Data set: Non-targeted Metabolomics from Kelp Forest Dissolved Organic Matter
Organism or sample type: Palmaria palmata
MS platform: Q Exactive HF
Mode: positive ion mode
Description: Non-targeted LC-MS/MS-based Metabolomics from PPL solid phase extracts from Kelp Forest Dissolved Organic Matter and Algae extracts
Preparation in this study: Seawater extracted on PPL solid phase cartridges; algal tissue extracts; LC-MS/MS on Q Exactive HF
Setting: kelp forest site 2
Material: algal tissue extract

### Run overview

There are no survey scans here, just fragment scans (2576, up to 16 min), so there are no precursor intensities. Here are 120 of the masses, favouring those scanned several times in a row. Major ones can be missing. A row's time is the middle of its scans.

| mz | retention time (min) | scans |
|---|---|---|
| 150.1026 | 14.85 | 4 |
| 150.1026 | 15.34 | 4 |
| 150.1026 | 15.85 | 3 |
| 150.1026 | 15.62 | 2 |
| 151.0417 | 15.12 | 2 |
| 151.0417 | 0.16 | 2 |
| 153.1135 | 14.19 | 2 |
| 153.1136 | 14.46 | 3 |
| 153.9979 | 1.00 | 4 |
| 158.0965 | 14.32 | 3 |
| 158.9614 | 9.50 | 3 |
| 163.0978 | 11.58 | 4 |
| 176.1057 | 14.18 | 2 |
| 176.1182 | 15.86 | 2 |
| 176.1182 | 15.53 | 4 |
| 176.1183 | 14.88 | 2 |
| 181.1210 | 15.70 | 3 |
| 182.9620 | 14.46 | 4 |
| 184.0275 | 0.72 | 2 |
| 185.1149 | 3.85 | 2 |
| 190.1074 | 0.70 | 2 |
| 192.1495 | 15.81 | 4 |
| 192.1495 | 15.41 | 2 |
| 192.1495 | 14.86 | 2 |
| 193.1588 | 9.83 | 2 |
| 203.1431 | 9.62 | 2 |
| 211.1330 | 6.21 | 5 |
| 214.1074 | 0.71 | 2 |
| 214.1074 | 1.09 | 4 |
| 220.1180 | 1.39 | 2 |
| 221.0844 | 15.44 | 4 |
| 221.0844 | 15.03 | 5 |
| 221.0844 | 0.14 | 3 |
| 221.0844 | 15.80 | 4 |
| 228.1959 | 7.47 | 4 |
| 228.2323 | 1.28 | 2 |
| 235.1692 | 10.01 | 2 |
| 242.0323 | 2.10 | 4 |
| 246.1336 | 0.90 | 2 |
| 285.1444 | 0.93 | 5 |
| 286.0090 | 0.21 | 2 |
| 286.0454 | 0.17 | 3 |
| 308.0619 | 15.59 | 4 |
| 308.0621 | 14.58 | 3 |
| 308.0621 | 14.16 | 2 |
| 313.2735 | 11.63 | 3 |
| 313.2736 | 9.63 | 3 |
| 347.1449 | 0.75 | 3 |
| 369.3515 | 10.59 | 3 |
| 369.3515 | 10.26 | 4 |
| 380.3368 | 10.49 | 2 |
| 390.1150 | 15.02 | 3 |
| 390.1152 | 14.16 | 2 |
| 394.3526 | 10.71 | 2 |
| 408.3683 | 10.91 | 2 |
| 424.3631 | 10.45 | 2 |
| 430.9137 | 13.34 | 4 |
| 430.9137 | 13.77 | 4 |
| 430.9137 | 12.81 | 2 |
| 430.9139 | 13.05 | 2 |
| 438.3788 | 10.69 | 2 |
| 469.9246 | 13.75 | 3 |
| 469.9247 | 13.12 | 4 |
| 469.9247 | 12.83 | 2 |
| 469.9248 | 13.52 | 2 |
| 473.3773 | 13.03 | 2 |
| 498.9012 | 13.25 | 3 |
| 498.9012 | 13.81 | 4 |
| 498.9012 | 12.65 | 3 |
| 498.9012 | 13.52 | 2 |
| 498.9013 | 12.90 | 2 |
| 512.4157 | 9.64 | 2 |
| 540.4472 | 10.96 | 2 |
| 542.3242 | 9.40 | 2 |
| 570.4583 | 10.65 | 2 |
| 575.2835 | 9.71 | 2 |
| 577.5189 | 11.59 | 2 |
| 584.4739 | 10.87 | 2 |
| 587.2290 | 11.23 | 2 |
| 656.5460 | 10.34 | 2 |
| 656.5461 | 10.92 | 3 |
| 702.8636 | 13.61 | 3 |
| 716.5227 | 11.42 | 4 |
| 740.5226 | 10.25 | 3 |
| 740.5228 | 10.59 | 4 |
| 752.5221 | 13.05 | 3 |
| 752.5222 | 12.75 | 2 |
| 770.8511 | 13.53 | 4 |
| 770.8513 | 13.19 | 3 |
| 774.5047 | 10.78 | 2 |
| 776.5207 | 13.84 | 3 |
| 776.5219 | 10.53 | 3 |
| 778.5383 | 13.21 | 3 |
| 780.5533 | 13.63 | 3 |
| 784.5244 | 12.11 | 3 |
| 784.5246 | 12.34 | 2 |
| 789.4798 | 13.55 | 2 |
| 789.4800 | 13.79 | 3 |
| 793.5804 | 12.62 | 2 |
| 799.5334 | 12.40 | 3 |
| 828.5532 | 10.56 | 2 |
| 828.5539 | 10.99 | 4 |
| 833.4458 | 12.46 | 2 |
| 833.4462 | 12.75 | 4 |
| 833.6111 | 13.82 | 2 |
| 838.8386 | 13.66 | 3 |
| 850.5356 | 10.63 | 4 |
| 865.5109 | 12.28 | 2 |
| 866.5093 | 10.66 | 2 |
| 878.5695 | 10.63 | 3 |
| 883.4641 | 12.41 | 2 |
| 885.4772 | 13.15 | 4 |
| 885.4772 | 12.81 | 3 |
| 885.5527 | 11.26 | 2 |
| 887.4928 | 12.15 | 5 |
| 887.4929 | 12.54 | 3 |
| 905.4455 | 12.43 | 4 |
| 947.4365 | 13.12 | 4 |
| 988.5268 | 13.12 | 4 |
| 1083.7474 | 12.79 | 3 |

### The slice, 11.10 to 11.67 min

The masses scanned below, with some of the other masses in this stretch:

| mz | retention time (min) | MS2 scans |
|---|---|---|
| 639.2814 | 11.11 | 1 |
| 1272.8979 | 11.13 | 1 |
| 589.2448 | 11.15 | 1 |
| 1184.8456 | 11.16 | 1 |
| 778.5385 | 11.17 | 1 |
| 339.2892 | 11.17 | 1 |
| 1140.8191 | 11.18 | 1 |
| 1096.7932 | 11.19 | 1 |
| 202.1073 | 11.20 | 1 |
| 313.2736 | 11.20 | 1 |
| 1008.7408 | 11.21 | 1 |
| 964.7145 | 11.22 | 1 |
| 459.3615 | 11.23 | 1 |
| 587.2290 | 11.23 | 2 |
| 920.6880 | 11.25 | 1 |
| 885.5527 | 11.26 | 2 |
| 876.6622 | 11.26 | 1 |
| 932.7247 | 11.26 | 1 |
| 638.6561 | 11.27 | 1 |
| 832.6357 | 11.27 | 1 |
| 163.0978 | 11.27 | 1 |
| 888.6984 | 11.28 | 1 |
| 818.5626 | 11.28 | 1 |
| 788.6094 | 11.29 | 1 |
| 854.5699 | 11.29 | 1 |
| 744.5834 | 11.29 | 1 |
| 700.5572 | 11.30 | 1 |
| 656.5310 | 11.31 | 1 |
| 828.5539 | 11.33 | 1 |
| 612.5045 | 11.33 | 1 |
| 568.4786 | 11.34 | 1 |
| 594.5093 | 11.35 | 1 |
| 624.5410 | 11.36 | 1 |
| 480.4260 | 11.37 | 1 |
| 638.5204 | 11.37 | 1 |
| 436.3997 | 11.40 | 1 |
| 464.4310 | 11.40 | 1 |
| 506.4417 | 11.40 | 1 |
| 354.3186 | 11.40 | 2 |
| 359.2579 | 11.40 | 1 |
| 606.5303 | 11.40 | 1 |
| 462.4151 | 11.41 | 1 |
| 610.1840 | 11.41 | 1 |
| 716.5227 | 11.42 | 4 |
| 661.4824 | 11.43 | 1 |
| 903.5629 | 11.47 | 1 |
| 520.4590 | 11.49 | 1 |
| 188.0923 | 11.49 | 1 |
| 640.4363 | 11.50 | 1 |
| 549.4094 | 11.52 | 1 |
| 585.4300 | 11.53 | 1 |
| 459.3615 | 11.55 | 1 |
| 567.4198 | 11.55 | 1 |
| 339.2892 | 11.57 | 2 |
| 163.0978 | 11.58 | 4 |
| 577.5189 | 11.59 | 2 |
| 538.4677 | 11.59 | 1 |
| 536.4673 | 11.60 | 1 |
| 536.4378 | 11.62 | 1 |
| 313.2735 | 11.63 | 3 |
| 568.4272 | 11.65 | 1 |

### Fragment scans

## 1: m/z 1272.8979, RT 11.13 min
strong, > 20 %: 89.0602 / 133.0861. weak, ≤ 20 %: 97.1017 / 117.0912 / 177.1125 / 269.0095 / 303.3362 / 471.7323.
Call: Ion C62H130NO24+, likely [M+NH4]+ of C62H126O24; structure open. (p = 0.74).
Chance of each structure for C62H126O24 [M+NH4]+: 0.34 CCCCCCCCCCCCCCCCOCCOCCOCCOCCOCCOCCOCCOCCOCCOCCOCCOCCOCCOCCOCCOCCOCCOCCOCCOCCOCCOCCOCCO | 0.66 not listed
Annotated peaks: 89.0602 = C4H9O2+ | 97.1017 = C7H13+ | 117.0912 = C6H13O2+ | 133.0861 = C6H13O3+ | 177.1125 = C8H17O4+

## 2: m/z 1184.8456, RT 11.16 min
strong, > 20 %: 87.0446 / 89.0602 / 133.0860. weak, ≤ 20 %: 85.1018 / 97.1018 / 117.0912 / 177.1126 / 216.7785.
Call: Ion C58H122NO22+, likely [M+NH4]+ of C58H118O22; structure open. (p = 0.73).
Chance of each structure for C58H118O22 [M+NH4]+: 0.21 CCCCCCCCCCCCCCCCOCCOCCOCCOCCOCCOCCOCCOCCOCCOCCOCCOCCOCCOCCOCCOCCOCCOCCOCCOCCOCCO | 0.79 not listed
Annotated peaks: 85.1018 = C6H13+ | 87.0446 = C4H7O2+ | 89.0602 = C4H9O2+ | 97.1018 = C7H13+ | 117.0912 = C6H13O2+ | 133.0860 = C6H13O3+ | 177.1126 = C8H17O4+

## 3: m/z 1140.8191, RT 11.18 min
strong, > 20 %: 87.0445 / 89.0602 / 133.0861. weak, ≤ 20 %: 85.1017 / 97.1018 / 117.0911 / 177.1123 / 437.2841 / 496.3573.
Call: [M+NH4]+ of C56H114O21; a weak lead is Polyethylene glycol cetyl ether, CCCCCCCCCCCCCCCCOCCOCCOCCOCCOCCOCCOCCOCCOCCOCCOCCOCCOCCOCCOCCOCCOCCOCCOCCOCCO or something close to it. (p = 0.50).
Chance of each structure for C56H114O21 [M+NH4]+: 0.37 Polyethylene glycol cetyl ether, CCCCCCCCCCCCCCCCOCCOCCOCCOCCOCCOCCOCCOCCOCCOCCOCCOCCOCCOCCOCCOCCOCCOCCOCCOCCO | 0.63 not listed
Annotated peaks: 85.1017 = C6H13+ | 87.0445 = C4H7O2+ | 89.0602 = C4H9O2+ | 97.1018 = C7H13+ | 117.0911 = C6H13O2+ | 133.0861 = C6H13O3+ | 177.1123 = C8H17O4+ | 437.2841 = C32H37O+ | 496.3573 = C35H46NO+

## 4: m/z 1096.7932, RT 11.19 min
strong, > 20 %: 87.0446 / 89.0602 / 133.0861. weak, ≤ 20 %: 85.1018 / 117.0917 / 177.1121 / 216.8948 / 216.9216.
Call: [M+NH4]+ of C54H110O20; a weak lead is CCCCCCCCCCCCCCCCOCCOCCOCCOCCOCCOCCOCCOCCOCCOCCOCCOCCOCCOCCOCCOCCOCCOCCOCCO or something close to it. (p = 0.51).
Chance of each structure for C54H110O20 [M+NH4]+: 0.36 CCCCCCCCCCCCCCCCOCCOCCOCCOCCOCCOCCOCCOCCOCCOCCOCCOCCOCCOCCOCCOCCOCCOCCOCCO | 0.64 not listed
Annotated peaks: 85.1018 = C6H13+ | 87.0446 = C4H7O2+ | 89.0602 = C4H9O2+ | 117.0917 = C6H13O2+ | 133.0861 = C6H13O3+ | 177.1121 = C8H17O4+

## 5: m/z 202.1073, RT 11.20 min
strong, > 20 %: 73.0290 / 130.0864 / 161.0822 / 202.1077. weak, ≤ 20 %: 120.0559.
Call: The ion is C9H16NO4+. This scan alone may not settle the call. (p = 0.97).
Annotated peaks: 73.0290 = C3H5O2+ | 130.0864 = C6H12NO2+ (C3H4O2 lost) | 161.0822 = C7H13O4+ (C2H3N lost) | 202.1077 = precursor

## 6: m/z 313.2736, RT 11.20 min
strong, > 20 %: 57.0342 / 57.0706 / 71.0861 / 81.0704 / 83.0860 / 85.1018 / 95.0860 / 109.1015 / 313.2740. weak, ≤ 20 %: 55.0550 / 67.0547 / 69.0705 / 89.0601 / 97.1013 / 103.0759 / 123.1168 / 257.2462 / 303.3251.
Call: Probably MG 16:0, C19H38O4, as [M+H-H2O]+. (p = 0.84).
Annotated peaks: 55.0550 = C4H7+ | 57.0342 = C3H5O+ | 57.0706 = C4H9+ | 67.0547 = C5H7+ | 69.0705 = C5H9+ | 71.0861 = C5H11+ | 81.0704 = C6H9+ | 83.0860 = C6H11+ | 85.1018 = C6H13+ | 95.0860 = C7H11+ | 97.1013 = C7H13+ | 103.0759 = C5H11O2+ | 109.1015 = C8H13+ | 123.1168 = C9H15+ | 313.2740 = precursor

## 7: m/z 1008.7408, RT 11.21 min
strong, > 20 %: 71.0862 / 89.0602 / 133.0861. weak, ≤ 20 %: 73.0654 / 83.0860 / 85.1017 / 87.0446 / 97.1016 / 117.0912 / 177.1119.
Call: [M+NH4]+ of C50H102O18; a weak lead is CCCCCCCCCCCCCCCCOCCOCCOCCOCCOCCOCCOCCOCCOCCOCCOCCOCCOCCOCCOCCOCCOCCO or something close to it. (p = 0.54).
Annotated peaks: 71.0862 = C5H11+ | 73.0654 = C4H9O+ | 83.0860 = C6H11+ | 85.1017 = C6H13+ | 87.0446 = C4H7O2+ | 89.0602 = C4H9O2+ | 97.1016 = C7H13+ | 117.0912 = C6H13O2+ | 133.0861 = C6H13O3+ | 177.1119 = C8H17O4+

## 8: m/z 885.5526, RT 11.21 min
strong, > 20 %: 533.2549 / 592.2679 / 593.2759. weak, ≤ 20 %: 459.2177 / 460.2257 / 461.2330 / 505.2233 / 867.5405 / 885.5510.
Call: Ion C55H73N4O6+, likely [M+H]+ of C55H72N4O6; structure open. (p = 0.74). Class: Tetrapyrroles and derivatives.
Annotated peaks: 459.2177 = C29H31O5+ | 461.2330 = C29H33O5+ | 505.2233 = C31H29N4O3+ | 533.2549 = C33H33N4O3+ | 592.2679 = C35H36N4O5+• | 593.2759 = C35H37N4O5+ | 885.5510 = precursor

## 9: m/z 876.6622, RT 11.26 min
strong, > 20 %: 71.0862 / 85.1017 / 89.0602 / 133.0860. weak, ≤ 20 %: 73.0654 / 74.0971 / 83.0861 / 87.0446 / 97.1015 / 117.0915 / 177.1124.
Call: [M+NH4]+ of C44H90O15; a weak lead is CCCCCCCCCCCCCCCCOCCOCCOCCOCCOCCOCCOCCOCCOCCOCCOCCOCCOCCOCCO or something close to it. (p = 0.61). Class: Organooxygen compounds.
Annotated peaks: 71.0862 = C5H11+ | 73.0654 = C4H9O+ | 83.0861 = C6H11+ | 85.1017 = C6H13+ | 87.0446 = C4H7O2+ | 89.0602 = C4H9O2+ | 97.1015 = C7H13+ | 117.0915 = C6H13O2+ | 133.0860 = C6H13O3+ | 177.1124 = C8H17O4+

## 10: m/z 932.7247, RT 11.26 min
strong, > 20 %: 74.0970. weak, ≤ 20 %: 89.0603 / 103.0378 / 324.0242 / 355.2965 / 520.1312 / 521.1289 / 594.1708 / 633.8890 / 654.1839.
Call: Low-mass fragments fit 89.0603 C4H9O2+, 74.0970 C4H12N+.

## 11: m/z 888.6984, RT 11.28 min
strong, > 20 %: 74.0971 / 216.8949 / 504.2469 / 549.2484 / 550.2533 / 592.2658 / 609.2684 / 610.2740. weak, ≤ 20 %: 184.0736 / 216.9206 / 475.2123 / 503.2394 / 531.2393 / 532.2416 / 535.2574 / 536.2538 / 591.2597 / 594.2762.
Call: Low-mass fragments fit 74.0971 C4H12N+.

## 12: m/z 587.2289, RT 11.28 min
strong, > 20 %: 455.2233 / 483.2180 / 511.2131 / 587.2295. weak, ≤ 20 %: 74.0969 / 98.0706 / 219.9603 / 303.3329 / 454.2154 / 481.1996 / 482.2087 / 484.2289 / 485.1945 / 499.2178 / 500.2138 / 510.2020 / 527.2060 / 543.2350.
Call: Ion C35H31N4O5+, likely [M+H]+ of C35H30N4O5; structure open.

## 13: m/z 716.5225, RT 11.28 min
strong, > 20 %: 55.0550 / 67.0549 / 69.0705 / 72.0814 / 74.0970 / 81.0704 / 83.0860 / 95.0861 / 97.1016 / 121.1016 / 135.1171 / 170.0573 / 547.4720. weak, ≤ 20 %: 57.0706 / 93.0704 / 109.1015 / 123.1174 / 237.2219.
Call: [M+H]+ of C39H74NO8P; a weak lead is CCCCCCC=CCCCCCCCC(=O)OCC(COP(=O)(O)OCCN(C)C)OC(=O)CCCCCCCC=CCCCCCC or something close to it. (p = 0.53).
Annotated peaks: 55.0550 = C4H7+ | 57.0706 = C4H9+ | 67.0549 = C5H7+ | 69.0705 = C5H9+ | 72.0814 = C4H10N+ | 74.0970 = C4H12N+ | 81.0704 = C6H9+ | 83.0860 = C6H11+ | 93.0704 = C7H9+ | 95.0861 = C7H11+ | 97.1016 = C7H13+ | 109.1015 = C8H13+ | 121.1016 = C9H13+ | 123.1174 = C9H15+ | 135.1171 = C10H15+ | 170.0573 = C4H13NO4P+ | 237.2219 = C16H29O+ | 547.4720 = C35H63O4+

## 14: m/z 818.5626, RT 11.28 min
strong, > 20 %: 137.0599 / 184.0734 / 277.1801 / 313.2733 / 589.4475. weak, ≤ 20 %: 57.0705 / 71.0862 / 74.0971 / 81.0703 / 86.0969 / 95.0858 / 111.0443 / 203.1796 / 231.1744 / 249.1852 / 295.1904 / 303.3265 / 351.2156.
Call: Low-mass fragments fit 111.0443 C6H7O2+, 95.0858 C7H11+, 86.0969 C5H12N+, 81.0703 C6H9+, 74.0971 C4H12N+, 71.0862 C5H11+, 57.0705 C4H9+.

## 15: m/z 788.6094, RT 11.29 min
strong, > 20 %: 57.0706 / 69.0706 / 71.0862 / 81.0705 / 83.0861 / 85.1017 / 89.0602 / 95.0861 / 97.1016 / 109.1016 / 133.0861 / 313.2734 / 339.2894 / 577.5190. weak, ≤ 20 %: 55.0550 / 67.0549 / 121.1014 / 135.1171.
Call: Ion C40H86NO13+, likely [M+NH4]+ of C40H82O13; structure open. (p = 0.74).
Chance of each structure for C40H82O13 [M+NH4]+: 0.22 CCCCCCCCCCCCCCCCOCCOCCOCCOCCOCCOCCOCCOCCOCCOCCOCCOCCO | 0.06 CCCCCCCCCCCCC(CC)COCCOCCOCCOCCOCCOCCOCCOCCOCCOCCOCCOCCO | 0.03 CCCCCCCCC(CCCCCC)COCCOCCOCCOCCOCCOCCOCCOCCOCCOCCOCCOCCO | 0.69 not listed
Annotated peaks: 55.0550 = C4H7+ | 57.0706 = C4H9+ | 67.0549 = C5H7+ | 69.0706 = C5H9+ | 71.0862 = C5H11+ | 81.0705 = C6H9+ | 83.0861 = C6H11+ | 85.1017 = C6H13+ | 89.0602 = C4H9O2+ | 95.0861 = C7H11+ | 97.1016 = C7H13+ | 109.1016 = C8H13+ | 121.1014 = C9H13+ | 133.0861 = C6H13O3+ | 135.1171 = C10H15+ | 339.2894 = C21H39O3+ | 577.5190 = C37H69O4+

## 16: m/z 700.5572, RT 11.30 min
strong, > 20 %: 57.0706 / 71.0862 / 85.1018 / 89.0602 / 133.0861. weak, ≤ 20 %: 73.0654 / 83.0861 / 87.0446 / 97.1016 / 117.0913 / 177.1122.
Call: [M+NH4]+ of C36H74O11; a weak lead is CCCCCCCCCCCCCCCCOCCOCCOCCOCCOCCOCCOCCOCCOCCOCCO or something close to it. (p = 0.52).
Chance of each structure for C36H74O11 [M+NH4]+: 0.40 CCCCCCCCCCCCCCCCOCCOCCOCCOCCOCCOCCOCCOCCOCCOCCO | 0.60 not listed
Annotated peaks: 57.0706 = C4H9+ | 71.0862 = C5H11+ | 73.0654 = C4H9O+ | 83.0861 = C6H11+ | 85.1018 = C6H13+ | 87.0446 = C4H7O2+ | 89.0602 = C4H9O2+ | 97.1016 = C7H13+ | 117.0913 = C6H13O2+ | 133.0861 = C6H13O3+ | 177.1122 = C8H17O4+

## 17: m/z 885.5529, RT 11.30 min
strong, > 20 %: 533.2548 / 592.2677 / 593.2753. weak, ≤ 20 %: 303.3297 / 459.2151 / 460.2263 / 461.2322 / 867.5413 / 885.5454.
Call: Ion C55H73N4O6+, likely [M+H]+ of C55H72N4O6; structure open.

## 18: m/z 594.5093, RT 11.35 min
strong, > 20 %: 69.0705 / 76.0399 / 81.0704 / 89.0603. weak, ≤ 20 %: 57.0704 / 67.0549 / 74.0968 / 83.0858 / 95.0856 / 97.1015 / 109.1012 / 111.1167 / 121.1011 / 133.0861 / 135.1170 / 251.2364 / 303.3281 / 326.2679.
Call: Ion C36H68NO5+, likely [M+H]+ of C36H67NO5; structure open. (p = 0.98).
Annotated peaks: 57.0704 = C4H9+ | 67.0549 = C5H7+ | 69.0705 = C5H9+ | 74.0968 = C4H12N+ | 76.0399 = C2H6NO2+ | 81.0704 = C6H9+ | 83.0858 = C6H11+ | 95.0856 = C7H11+ | 97.1015 = C7H13+ | 109.1012 = C8H13+ | 111.1167 = C8H15+ | 121.1011 = C9H13+ | 135.1170 = C10H15+

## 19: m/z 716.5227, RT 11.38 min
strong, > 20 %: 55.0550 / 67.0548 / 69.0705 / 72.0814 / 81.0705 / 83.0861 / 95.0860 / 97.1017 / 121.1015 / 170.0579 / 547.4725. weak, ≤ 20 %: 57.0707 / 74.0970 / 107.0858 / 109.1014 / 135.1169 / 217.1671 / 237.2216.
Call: [M+H]+ of C39H74NO8P; a weak lead is CCCCCCC=CCCCCCCCC(=O)OCC(COP(=O)(O)OCCN(C)C)OC(=O)CCCCCCCC=CCCCCCC or something close to it. (p = 0.53). Class: Glycerophospholipids.
Annotated peaks: 55.0550 = C4H7+ | 57.0707 = C4H9+ | 67.0548 = C5H7+ | 69.0705 = C5H9+ | 72.0814 = C4H10N+ | 74.0970 = C4H12N+ | 81.0705 = C6H9+ | 83.0861 = C6H11+ | 95.0860 = C7H11+ | 97.1017 = C7H13+ | 107.0858 = C8H11+ | 109.1014 = C8H13+ | 121.1015 = C9H13+ | 135.1169 = C10H15+ | 170.0579 = C4H13NO4P+ | 237.2216 = C16H29O+ | 547.4725 = C35H63O4+

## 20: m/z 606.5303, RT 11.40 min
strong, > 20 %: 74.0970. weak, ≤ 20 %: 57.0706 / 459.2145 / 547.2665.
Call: Low-mass fragments fit 74.0970 C4H12N+. Tentative formulas, best first: C34H72NO7+, score 0.19.

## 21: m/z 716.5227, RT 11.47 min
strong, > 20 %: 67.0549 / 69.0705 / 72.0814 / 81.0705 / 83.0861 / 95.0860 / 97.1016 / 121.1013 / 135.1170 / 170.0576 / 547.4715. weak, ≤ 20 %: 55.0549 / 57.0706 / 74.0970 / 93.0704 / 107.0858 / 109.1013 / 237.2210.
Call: [M+H]+ of C39H74NO8P; a weak lead is CCCCCCC=CCCCCCCCC(=O)OCC(COP(=O)(O)OCCN(C)C)OC(=O)CCCCCCCC=CCCCCCC or something close to it. (p = 0.53).
Annotated peaks: 55.0549 = C4H7+ | 57.0706 = C4H9+ | 67.0549 = C5H7+ | 69.0705 = C5H9+ | 72.0814 = C4H10N+ | 74.0970 = C4H12N+ | 81.0705 = C6H9+ | 83.0861 = C6H11+ | 93.0704 = C7H9+ | 95.0860 = C7H11+ | 97.1016 = C7H13+ | 107.0858 = C8H11+ | 109.1013 = C8H13+ | 121.1013 = C9H13+ | 135.1170 = C10H15+ | 170.0576 = C4H13NO4P+

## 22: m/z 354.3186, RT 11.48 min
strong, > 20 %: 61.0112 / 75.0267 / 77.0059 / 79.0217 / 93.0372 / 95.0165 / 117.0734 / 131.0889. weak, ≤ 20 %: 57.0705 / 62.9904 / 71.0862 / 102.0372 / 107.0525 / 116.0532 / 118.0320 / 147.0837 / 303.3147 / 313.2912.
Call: Low-mass fragments fit 71.0862 C5H11+, 57.0705 C4H9+.

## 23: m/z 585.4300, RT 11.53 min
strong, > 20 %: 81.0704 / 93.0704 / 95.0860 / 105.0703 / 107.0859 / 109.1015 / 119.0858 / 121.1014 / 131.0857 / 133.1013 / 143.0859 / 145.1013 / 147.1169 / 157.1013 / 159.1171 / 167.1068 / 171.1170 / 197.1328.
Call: Tentative: Antheraxanthin (C40H56O3, [M+H]+), CC(C=CC=C(C)C=CC1=C(C)CC(O)CC1(C)C)=CC=CC=C(C)C=CC=C(C)C=CC12OC1(C)CC(O)CC2(C)C, or a close isomer.
Annotated peaks: 93.0704 = C7H9+ | 95.0860 = C7H11+ | 105.0703 = C8H9+ | 107.0859 = C8H11+ | 109.1015 = C8H13+ | 119.0858 = C9H11+ | 121.1014 = C9H13+ | 131.0857 = C10H11+ | 133.1013 = C10H13+ | 143.0859 = C11H11+ | 145.1013 = C11H13+ | 147.1169 = C11H15+ | 157.1013 = C12H13+ | 159.1171 = C12H15+ | 171.1170 = C13H15+ | 197.1328 = C15H17+

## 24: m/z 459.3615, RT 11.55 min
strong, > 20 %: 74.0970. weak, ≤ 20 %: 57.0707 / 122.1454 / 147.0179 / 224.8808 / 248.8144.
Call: Low-mass fragments fit 74.0970 C4H12N+. Tentative formulas, best first: C25H51N2O3S+, score 0.13.

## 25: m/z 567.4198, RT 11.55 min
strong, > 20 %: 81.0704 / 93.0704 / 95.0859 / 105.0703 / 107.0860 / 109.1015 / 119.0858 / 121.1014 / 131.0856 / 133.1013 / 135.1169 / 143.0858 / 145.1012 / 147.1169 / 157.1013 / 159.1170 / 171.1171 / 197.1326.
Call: Comes out with scan 23, and together they fit one molecule, C40H56O3, as [M+H]+ there and [M+H-H2O]+ here. That would make the ion C40H55O2+.
Annotated peaks: 81.0704 = C6H9+ | 93.0704 = C7H9+ | 95.0859 = C7H11+ | 105.0703 = C8H9+ | 107.0860 = C8H11+ | 109.1015 = C8H13+ | 119.0858 = C9H11+ | 121.1014 = C9H13+ | 131.0856 = C10H11+ | 133.1013 = C10H13+ | 135.1169 = C10H15+ | 143.0858 = C11H11+ | 145.1012 = C11H13+ | 147.1169 = C11H15+ | 157.1013 = C12H13+ | 159.1170 = C12H15+ | 171.1171 = C13H15+ | 197.1326 = C15H17+

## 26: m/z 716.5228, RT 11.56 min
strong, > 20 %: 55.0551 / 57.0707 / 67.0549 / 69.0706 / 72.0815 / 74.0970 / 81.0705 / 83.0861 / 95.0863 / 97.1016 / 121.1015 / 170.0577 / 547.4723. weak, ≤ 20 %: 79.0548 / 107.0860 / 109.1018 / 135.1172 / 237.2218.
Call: [M+H]+ of C39H74NO8P; a weak lead is CCCCCCC=CCCCCCCCC(=O)OCC(COP(=O)(O)OCCN(C)C)OC(=O)CCCCCCCC=CCCCCCC or something close to it. (p = 0.53).
Annotated peaks: 55.0551 = C4H7+ | 57.0707 = C4H9+ | 67.0549 = C5H7+ | 69.0706 = C5H9+ | 72.0815 = C4H10N+ | 74.0970 = C4H12N+ | 79.0548 = C6H7+ | 81.0705 = C6H9+ | 83.0861 = C6H11+ | 95.0863 = C7H11+ | 97.1016 = C7H13+ | 107.0860 = C8H11+ | 109.1018 = C8H13+ | 121.1015 = C9H13+ | 135.1172 = C10H15+ | 170.0577 = C4H13NO4P+ | 237.2218 = C16H29O+ | 547.4723 = C35H63O4+

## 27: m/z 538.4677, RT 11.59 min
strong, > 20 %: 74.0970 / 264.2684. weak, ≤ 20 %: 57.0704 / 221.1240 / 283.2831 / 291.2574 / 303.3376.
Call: Low-mass fragments fit 74.0970 C4H12N+, 57.0704 C4H9+.

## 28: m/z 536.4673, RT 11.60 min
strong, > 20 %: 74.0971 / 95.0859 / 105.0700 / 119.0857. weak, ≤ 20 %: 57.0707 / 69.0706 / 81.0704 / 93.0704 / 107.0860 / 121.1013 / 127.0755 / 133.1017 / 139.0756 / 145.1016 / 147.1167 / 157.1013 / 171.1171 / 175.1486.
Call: Tentative composition C33H62NO4+. (p = 0.82).
Annotated peaks: 57.0707 = C4H9+ | 69.0706 = C5H9+ | 81.0704 = C6H9+ | 93.0704 = C7H9+ | 95.0859 = C7H11+ | 105.0700 = C8H9+ | 107.0860 = C8H11+ | 119.0857 = C9H11+ | 121.1013 = C9H13+ | 127.0755 = C7H11O2+ | 133.1017 = C10H13+ | 139.0756 = C8H11O2+ | 145.1016 = C11H13+ | 147.1167 = C11H15+ | 157.1013 = C12H13+ | 171.1171 = C13H15+ | 175.1486 = C13H19+

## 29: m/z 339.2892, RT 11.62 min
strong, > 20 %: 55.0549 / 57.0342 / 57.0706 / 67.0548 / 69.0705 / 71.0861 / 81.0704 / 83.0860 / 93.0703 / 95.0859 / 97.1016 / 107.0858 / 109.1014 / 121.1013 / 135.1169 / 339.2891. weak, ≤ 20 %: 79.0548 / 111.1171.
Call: The ion is C21H39O3+. (p = 1.00). Class: Glycerolipids.
Annotated peaks: 55.0549 = C4H7+ | 57.0342 = C3H5O+ | 57.0706 = C4H9+ | 67.0548 = C5H7+ | 69.0705 = C5H9+ | 71.0861 = C5H11+ | 79.0548 = C6H7+ | 81.0704 = C6H9+ | 83.0860 = C6H11+ | 93.0703 = C7H9+ | 95.0859 = C7H11+ | 97.1016 = C7H13+ | 107.0858 = C8H11+ | 109.1014 = C8H13+ | 111.1171 = C8H15+ | 121.1013 = C9H13+ | 135.1169 = C10H15+ | 339.2891 = precursor

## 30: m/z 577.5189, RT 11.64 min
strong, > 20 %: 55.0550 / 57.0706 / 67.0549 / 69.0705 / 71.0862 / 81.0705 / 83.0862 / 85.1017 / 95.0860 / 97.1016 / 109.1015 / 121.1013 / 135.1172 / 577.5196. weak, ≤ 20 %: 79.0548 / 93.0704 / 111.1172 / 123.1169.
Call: The ion is C37H69O4+. (p = 1.00).
Annotated peaks: 55.0550 = C4H7+ | 57.0706 = C4H9+ | 67.0549 = C5H7+ | 69.0705 = C5H9+ | 71.0862 = C5H11+ | 79.0548 = C6H7+ | 81.0705 = C6H9+ | 83.0862 = C6H11+ | 85.1017 = C6H13+ | 93.0704 = C7H9+ | 95.0860 = C7H11+ | 97.1016 = C7H13+ | 109.1015 = C8H13+ | 111.1172 = C8H15+ | 121.1013 = C9H13+ | 123.1169 = C9H15+ | 135.1172 = C10H15+ | 577.5196 = precursor

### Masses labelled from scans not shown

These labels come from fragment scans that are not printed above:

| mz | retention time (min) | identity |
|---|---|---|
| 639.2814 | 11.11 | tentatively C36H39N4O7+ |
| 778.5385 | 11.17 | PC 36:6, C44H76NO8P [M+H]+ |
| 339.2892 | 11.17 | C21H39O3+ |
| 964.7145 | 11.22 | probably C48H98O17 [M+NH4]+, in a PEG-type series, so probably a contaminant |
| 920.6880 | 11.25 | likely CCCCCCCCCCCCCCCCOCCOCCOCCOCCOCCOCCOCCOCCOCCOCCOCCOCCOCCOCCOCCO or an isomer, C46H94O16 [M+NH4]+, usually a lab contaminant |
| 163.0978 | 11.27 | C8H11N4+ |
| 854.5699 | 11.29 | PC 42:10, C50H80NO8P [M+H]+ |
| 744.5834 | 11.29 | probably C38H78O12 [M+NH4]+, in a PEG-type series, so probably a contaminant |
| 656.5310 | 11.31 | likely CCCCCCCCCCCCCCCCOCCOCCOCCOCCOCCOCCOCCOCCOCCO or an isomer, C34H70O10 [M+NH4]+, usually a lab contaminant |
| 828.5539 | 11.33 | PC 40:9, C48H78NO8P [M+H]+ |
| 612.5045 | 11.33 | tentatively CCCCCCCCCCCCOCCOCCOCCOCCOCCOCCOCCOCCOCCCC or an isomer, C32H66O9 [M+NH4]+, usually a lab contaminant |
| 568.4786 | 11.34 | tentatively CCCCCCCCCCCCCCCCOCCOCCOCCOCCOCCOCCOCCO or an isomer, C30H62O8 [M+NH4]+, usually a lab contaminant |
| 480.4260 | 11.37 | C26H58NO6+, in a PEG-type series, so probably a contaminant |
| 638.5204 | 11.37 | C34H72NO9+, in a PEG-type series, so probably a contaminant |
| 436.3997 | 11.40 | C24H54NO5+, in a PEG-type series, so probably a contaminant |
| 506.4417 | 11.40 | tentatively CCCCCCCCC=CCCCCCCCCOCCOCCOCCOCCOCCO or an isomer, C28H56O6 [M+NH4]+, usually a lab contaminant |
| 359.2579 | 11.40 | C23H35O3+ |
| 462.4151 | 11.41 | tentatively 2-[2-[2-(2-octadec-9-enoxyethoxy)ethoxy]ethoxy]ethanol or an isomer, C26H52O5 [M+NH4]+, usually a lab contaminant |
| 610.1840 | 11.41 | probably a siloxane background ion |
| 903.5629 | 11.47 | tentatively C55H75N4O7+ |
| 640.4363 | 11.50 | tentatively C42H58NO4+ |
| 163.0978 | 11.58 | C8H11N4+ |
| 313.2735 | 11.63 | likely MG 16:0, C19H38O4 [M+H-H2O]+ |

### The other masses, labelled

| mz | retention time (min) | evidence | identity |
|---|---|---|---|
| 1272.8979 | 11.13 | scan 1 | probably C62H126O24 [M+NH4]+ |
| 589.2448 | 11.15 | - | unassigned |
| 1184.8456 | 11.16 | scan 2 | probably C58H118O22 [M+NH4]+, in a PEG-type series, so probably a contaminant |
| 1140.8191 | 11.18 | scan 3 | tentatively Polyethylene glycol cetyl ether or an isomer, C56H114O21 [M+NH4]+, usually a lab contaminant |
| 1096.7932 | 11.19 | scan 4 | tentatively CCCCCCCCCCCCCCCCOCCOCCOCCOCCOCCOCCOCCOCCOCCOCCOCCOCCOCCOCCOCCOCCOCCOCCOCCO or an isomer, C54H110O20 [M+NH4]+, usually a lab contaminant |
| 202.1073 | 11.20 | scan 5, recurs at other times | probably C9H16NO4+ (perhaps background, or a peak's tail) |
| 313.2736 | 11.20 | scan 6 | likely MG 16:0, C19H38O4 [M+H-H2O]+ |
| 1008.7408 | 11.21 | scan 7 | tentatively CCCCCCCCCCCCCCCCOCCOCCOCCOCCOCCOCCOCCOCCOCCOCCOCCOCCOCCOCCOCCOCCOCCO or an isomer, C50H102O18 [M+NH4]+, usually a lab contaminant |
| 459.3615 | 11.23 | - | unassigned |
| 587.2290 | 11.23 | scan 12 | probably C35H30N4O5 [M+H]+ |
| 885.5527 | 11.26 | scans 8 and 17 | probably C55H72N4O6 [M+H]+ |
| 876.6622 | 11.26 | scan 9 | tentatively CCCCCCCCCCCCCCCCOCCOCCOCCOCCOCCOCCOCCOCCOCCOCCOCCOCCOCCOCCO or an isomer, C44H90O15 [M+NH4]+, usually a lab contaminant |
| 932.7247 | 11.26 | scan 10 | unassigned |
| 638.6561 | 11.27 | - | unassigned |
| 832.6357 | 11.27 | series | likely a PEG-type polymer or detergent, in a series 44.026 Da apart in neutral mass |
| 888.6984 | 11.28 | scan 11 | unassigned |
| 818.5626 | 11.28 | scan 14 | unassigned |
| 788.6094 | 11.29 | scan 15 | probably C40H82O13 [M+NH4]+, in a PEG-type series, so probably a contaminant |
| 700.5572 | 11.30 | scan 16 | tentatively CCCCCCCCCCCCCCCCOCCOCCOCCOCCOCCOCCOCCOCCOCCOCCO or an isomer, C36H74O11 [M+NH4]+, usually a lab contaminant |
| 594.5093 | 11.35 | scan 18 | probably C36H67NO5 [M+H]+ |
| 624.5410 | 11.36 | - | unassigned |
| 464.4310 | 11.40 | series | likely a PEG-type polymer or detergent, in a series 44.026 Da apart in neutral mass |
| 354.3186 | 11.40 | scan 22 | unassigned |
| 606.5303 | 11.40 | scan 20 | unassigned |
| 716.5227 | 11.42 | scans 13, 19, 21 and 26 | tentatively CCCCCCC=CCCCCCCCC(=O)OCC(COP(=O)(O)OCCN(C)C)OC(=O)CCCCCCCC=CCCCCCC or an isomer, C39H74NO8P [M+H]+ |
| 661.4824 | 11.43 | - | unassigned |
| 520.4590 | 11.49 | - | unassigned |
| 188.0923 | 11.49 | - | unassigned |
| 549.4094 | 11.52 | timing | probably [M+H-2H2O]+ of the molecule that gives 585.4300 (tentatively Antheraxanthin or an isomer) |
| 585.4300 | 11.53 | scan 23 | tentatively Antheraxanthin or an isomer, C40H56O3 [M+H]+ |
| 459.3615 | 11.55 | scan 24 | unassigned |
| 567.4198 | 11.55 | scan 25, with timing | probably [M+H-H2O]+ of the molecule that gives 585.4300 (tentatively Antheraxanthin or an isomer) |
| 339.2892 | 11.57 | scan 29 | C21H39O3+ |
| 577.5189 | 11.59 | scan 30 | C37H69O4+ |
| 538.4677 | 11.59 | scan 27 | unassigned |
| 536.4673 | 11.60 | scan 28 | tentatively C33H62NO4+ |
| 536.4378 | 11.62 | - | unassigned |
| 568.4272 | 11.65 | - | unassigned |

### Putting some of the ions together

- At 11.53 min, 3 masses probably come from one molecule, tentatively Antheraxanthin or an isomer (C40H56O3): 585.4300 [M+H]+, 567.4198 [M+H-H2O]+ and 549.4094 [M+H-2H2O]+.